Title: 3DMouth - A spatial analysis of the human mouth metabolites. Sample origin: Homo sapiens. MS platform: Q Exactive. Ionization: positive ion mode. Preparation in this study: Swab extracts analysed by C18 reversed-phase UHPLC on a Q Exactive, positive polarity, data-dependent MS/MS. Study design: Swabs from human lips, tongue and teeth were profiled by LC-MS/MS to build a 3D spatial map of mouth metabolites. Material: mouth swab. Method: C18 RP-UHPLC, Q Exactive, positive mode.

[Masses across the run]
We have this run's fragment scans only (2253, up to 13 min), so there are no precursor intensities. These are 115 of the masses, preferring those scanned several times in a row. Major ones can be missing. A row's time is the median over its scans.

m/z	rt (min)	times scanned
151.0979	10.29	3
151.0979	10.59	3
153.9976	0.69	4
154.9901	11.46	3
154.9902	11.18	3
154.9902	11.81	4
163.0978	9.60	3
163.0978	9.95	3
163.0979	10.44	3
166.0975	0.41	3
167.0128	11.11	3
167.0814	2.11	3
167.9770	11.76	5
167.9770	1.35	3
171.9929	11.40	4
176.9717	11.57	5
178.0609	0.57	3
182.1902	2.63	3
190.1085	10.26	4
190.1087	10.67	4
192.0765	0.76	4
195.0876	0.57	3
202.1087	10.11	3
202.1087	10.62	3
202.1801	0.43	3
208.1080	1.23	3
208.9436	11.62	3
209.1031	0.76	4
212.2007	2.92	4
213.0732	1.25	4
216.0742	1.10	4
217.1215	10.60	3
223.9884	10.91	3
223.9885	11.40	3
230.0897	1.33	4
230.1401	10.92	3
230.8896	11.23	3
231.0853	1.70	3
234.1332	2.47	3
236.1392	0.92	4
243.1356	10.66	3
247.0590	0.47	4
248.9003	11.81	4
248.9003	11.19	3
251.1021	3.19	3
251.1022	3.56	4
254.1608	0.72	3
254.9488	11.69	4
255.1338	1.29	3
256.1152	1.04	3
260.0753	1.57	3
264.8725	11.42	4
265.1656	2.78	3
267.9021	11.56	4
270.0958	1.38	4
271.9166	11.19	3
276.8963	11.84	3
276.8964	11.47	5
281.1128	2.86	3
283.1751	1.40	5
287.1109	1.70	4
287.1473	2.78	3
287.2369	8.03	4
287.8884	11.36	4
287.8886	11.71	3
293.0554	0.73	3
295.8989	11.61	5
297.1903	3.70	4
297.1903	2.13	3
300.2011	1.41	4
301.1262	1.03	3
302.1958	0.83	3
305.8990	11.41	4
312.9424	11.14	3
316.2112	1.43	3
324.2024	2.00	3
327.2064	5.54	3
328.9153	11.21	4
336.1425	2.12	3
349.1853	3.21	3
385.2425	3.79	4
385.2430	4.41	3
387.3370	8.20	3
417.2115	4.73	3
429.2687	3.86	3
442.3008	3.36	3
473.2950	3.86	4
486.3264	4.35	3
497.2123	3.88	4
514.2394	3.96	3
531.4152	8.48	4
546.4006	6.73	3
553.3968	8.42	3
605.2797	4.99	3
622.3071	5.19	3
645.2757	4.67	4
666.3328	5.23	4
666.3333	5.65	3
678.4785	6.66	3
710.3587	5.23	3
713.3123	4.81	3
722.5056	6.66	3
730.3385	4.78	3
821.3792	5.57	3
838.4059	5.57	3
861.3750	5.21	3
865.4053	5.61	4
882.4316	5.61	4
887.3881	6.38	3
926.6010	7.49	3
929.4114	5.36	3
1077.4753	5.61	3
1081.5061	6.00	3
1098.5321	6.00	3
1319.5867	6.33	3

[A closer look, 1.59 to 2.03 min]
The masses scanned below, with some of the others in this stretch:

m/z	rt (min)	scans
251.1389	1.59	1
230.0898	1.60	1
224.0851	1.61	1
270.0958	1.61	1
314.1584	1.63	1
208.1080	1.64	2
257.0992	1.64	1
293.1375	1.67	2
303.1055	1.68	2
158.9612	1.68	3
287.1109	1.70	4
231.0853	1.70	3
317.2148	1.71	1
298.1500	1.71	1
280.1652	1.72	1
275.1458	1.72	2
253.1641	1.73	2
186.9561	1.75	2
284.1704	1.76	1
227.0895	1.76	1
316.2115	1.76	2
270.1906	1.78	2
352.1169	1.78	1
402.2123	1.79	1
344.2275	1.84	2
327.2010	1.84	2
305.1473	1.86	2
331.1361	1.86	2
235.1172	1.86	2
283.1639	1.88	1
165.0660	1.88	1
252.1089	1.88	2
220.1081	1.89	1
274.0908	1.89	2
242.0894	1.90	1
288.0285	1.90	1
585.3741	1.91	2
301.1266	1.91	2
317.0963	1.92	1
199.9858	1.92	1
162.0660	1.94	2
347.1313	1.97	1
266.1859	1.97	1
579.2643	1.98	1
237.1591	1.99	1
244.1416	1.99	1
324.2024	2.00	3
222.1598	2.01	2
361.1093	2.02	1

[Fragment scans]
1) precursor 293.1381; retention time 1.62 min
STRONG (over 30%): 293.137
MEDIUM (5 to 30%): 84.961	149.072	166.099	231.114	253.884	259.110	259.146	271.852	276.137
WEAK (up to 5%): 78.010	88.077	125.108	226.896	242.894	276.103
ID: Ion formula probably C15H18N4NaO+. Another ion of the same compound would help confirm this.

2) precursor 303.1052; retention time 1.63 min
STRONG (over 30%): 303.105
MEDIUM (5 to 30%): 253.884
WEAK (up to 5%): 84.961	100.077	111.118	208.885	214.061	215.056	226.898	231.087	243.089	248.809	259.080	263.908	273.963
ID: Ion formula probably C11H20NaO8+. A better scan would help confirm this.

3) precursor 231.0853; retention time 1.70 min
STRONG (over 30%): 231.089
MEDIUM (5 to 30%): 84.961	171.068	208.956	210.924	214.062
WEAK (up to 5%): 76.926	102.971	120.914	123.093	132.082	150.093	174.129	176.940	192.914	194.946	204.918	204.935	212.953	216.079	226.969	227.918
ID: Fragments with one fitting formula: 123.093 C7H11N2+.

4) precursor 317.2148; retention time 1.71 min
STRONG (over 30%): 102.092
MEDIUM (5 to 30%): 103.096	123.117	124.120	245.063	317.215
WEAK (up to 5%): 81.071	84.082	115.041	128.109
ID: Ion C16H30NO5+, likely [M+H]+ of C16H29NO5; structure open. What was isolated is the M+1 isotope of that ion.

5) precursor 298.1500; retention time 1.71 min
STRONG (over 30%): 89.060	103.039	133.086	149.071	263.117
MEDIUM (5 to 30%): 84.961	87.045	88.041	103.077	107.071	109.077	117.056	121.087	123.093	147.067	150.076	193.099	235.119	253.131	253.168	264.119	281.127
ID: Ion formula probably C11H24NO8+. Another ion of the same compound would help confirm this.
Assigned peaks: m/z 87.045 C4H7O2+; m/z 89.060 C4H9O2+; m/z 103.039 C4H7O3+ loss of C7H17NO5; m/z 103.077 C5H11O2+ loss of C6H13NO6; m/z 107.071 C4H11O3+ loss of C7H13NO5; m/z 117.056 C5H9O3+ loss of C6H15NO5; m/z 121.087 C5H13O3+ loss of C6H11NO5; m/z 147.067 C6H11O4+ loss of C5H13NO4; m/z 235.119 C10H19O6+ loss of CH5NO2; m/z 253.131 C10H21O7+ loss of CH3NO

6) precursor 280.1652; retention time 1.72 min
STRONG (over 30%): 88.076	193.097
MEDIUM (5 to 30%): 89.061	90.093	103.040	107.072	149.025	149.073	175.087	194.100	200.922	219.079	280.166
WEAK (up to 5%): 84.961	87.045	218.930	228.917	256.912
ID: Ion formula probably C14H22N3O3+.
Assigned peaks: m/z 87.045 C4H7O2+ loss of C10H15N3O; m/z 88.076 C4H10NO+ loss of C10H12N2O2; m/z 90.093 C4H12NO+ loss of C10H10N2O2; m/z 103.040 C4H7O3+ loss of C10H15N3; m/z 107.072 C4H11O3+ loss of C10H11N3; m/z 149.025 C8H5O3+ loss of C6H17N3; m/z 149.073 C8H9N2O+ loss of C6H13NO2; m/z 175.087 C10H11N2O+ loss of C4H11NO2; m/z 193.097 C10H13N2O2+ loss of C4H9NO; m/z 280.166 precursor

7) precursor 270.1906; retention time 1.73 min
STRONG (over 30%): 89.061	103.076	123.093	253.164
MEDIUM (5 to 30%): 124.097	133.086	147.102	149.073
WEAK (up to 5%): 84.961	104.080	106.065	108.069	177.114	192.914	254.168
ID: The ion is C11H28NO6+.
Assigned peaks: m/z 89.061 C4H9O2+; m/z 103.076 C5H11O2+; m/z 147.102 C7H15O3+; m/z 253.164 C11H25O6+ loss of NH3

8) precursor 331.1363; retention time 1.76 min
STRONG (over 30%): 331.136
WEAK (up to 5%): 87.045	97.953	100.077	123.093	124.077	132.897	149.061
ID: The ion is C13H24NaO8+. Another ion of the same compound would help confirm this.

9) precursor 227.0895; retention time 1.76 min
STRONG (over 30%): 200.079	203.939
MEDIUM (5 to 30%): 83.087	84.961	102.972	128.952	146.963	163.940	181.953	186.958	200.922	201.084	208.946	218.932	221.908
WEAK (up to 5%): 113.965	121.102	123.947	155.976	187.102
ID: Likely inorganic or metal-containing ion. A better scan would help confirm this.

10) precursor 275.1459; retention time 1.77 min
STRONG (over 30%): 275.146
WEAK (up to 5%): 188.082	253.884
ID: The ion is C11H24NaO6+. Another ion of the same compound would help confirm this.

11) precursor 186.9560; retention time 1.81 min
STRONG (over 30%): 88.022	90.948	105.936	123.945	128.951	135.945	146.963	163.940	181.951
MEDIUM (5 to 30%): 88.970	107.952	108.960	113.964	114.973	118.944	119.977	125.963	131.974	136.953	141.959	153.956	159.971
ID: Likely inorganic or metal-containing ion.

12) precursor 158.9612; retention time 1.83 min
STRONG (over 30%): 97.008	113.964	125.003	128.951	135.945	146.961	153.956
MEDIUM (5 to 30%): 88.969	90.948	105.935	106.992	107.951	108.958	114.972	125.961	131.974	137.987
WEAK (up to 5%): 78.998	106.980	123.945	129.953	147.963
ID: Likely inorganic or metal-containing ion.

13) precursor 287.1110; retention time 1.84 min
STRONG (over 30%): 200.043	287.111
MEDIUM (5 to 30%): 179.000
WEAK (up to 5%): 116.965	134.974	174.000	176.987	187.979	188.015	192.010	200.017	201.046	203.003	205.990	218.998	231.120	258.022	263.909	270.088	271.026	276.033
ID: Ion C12H16N4NaO3+, likely [M+Na]+ of C12H16N4O3; structure open. Another ion of the same compound would help confirm this.
Assigned peaks: m/z 200.043 C8H7N3NaO2+ loss of C4H9NO; m/z 231.120 C10H16N4NaO+ loss of C2O2; m/z 287.111 precursor

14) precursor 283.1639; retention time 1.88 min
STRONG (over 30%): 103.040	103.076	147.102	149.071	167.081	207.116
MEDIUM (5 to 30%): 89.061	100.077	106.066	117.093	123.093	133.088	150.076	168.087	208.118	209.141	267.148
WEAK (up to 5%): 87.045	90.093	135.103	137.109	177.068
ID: Ion formula probably C14H23N2O4+.
Assigned peaks: m/z 87.045 C4H7O2+ loss of C10H16N2O2; m/z 90.093 C4H12NO+ loss of C10H11NO3; m/z 100.077 C5H10NO+ loss of C9H13NO3; m/z 103.040 C4H7O3+ loss of C10H16N2O; m/z 103.076 C5H11O2+ loss of C9H12N2O2; m/z 106.066 C7H8N+ loss of C7H15NO4; m/z 117.093 C6H13O2+ loss of C8H10N2O2; m/z 123.093 C7H11N2+ loss of C7H12O4; m/z 135.103 C6H15O3+ loss of C8H8N2O; m/z 137.109 C8H13N2+ loss of C6H10O4; m/z 147.102 C7H15O3+ loss of C7H8N2O; m/z 149.071 C8H9N2O+ loss of C6H14O3; m/z 167.081 C8H11N2O2+ loss of C6H12O2

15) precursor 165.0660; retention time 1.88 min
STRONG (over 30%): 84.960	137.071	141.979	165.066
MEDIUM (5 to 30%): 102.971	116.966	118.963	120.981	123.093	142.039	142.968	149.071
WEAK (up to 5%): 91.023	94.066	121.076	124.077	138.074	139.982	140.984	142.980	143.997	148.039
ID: Ion formula probably C8H9N2O2+.

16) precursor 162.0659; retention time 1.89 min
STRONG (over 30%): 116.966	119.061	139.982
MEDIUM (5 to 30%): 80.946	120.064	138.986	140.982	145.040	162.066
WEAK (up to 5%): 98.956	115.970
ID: Ion C8H8N3O+, likely [M+H]+ of C8H7N3O; structure open. Much of the strong signal is not assigned to this ion.

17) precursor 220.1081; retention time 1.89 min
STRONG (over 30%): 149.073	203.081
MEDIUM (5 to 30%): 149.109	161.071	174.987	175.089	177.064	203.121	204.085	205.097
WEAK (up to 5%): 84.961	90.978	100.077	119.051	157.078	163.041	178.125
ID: The ion is C11H14N3O2+.
Assigned peaks: m/z 100.077 C5H10NO+ loss of C6H4N2O; m/z 119.051 C8H7O+ loss of C3H7N3O; m/z 157.078 C10H9N2+ loss of CH5NO2; m/z 161.071 C9H9N2O+ loss of C2H5NO; m/z 175.089 C10H11N2O+ loss of CH3NO; m/z 203.081 C11H11N2O2+ loss of NH3

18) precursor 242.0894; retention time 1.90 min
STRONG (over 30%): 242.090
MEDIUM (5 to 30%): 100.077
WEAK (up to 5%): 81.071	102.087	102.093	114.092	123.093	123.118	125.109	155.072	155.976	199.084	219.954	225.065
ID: The ion is C11H13N3NaO2+. Another ion of the same compound would help confirm this.

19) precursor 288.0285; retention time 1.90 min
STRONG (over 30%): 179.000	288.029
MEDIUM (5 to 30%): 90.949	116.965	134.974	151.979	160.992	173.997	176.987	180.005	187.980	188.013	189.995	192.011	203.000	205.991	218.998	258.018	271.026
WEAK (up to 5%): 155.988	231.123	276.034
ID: Reads as iron adduct ion (FeC10H16O6+).

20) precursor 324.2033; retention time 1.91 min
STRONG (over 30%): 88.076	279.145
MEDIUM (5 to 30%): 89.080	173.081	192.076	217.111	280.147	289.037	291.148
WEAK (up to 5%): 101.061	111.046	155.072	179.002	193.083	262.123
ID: Precursor loses C2H7N to 279.145. Fragments with one fitting formula: 88.076 C4H10NO+. Ranked ion formulas (unconfirmed): C14H30NO7+, score 0.10.

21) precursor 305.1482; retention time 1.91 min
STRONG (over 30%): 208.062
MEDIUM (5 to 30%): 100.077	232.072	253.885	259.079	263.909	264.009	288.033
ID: Fragments with one fitting formula: 100.077 C5H10NO+. Ranked ion formulas (unconfirmed): C16H21N2O4+, score 0.13.

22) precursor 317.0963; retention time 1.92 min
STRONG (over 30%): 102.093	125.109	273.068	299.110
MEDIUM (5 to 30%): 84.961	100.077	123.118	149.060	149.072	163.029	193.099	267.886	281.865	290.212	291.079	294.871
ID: Fragments with one fitting formula: 102.093 C5H12NO+, 100.077 C5H10NO+.

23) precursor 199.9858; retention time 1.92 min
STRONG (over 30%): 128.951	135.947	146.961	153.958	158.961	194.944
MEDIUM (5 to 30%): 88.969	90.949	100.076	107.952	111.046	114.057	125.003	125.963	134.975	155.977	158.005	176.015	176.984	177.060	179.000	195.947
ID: Likely inorganic or metal-containing ion.

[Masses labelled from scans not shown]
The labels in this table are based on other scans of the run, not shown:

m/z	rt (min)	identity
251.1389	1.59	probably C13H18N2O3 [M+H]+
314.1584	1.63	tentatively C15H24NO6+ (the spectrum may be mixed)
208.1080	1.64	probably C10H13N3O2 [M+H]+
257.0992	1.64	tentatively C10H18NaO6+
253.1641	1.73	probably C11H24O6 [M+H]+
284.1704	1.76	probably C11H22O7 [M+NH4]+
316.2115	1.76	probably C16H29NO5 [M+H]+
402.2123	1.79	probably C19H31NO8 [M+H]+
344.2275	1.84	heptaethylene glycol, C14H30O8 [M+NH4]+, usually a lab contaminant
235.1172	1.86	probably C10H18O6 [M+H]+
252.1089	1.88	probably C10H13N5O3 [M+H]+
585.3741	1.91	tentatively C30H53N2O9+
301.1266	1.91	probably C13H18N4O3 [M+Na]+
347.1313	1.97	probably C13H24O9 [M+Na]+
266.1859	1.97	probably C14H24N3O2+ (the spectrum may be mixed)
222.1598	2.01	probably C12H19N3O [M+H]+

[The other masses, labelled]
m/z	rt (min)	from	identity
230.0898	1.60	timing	probably [M+Na]+ of the molecule that gives 208.1080 (C10H13N3O2)
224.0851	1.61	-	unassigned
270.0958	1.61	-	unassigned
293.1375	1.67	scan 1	tentatively C15H18N4NaO+
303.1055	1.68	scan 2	tentatively C11H20NaO8+
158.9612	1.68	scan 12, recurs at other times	probably an inorganic or metal-containing ion (perhaps background, or a peak's tail)
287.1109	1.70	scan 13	probably C12H16N4O3 [M+Na]+
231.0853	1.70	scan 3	unassigned
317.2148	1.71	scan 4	perhaps an isotope peak of C16H30NO5+
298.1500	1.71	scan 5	tentatively C11H24NO8+
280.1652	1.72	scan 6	tentatively C14H22N3O3+
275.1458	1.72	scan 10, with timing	probably [M+Na]+ of the molecule that gives 253.1641 (C11H24O6)
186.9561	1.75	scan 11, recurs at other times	probably an inorganic or metal-containing ion (perhaps background, or a peak's tail)
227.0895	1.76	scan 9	probably an inorganic or metal-containing ion
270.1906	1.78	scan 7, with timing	probably [M+NH4]+ of the molecule that gives 253.1641 (C11H24O6)
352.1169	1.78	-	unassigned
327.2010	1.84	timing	probably [M+H]+ of the molecule that gives 344.2275 (heptaethylene glycol), usually a lab contaminant
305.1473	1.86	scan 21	unassigned
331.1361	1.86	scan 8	probably C13H24NaO8+
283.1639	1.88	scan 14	tentatively C14H23N2O4+
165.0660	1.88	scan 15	tentatively C8H9N2O2+
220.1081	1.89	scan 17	C11H14N3O2+
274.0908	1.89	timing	probably [M+Na]+ of the molecule that gives 252.1089 (C10H13N5O3)
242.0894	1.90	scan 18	probably C11H13N3NaO2+
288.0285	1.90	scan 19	probably an iron adduct ion
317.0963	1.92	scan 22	unassigned
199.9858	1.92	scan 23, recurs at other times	probably an inorganic or metal-containing ion (perhaps background, or a peak's tail)
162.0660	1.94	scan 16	probably C8H7N3O [M+H]+ (the spectrum may be mixed)
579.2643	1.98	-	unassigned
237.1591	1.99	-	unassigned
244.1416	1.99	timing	probably [M+Na]+ of the molecule that gives 222.1598 (C12H19N3O)
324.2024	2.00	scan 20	unassigned
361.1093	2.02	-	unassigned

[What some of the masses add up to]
- At 1.64 min, 2 masses probably come from one molecule, C10H13N3O2: 208.1080 [M+H]+ and 230.0898 [M+Na]+.
- At 1.73 min, 3 masses probably come from one molecule, C11H24O6: 253.1641 [M+H]+, 275.1458 [M+Na]+ and 270.1906 [M+NH4]+.
- At 1.84 min, 2 masses probably come from one molecule, heptaethylene glycol (C14H30O8), usually a lab contaminant: 344.2275 [M+NH4]+ and 327.2010 [M+H]+.
- At 1.88 min, 2 masses probably come from one molecule, C10H13N5O3: 252.1089 [M+H]+ and 274.0908 [M+Na]+.
- At 2.01 min, 2 masses probably come from one molecule, C12H19N3O: 222.1598 [M+H]+ and 244.1416 [M+Na]+.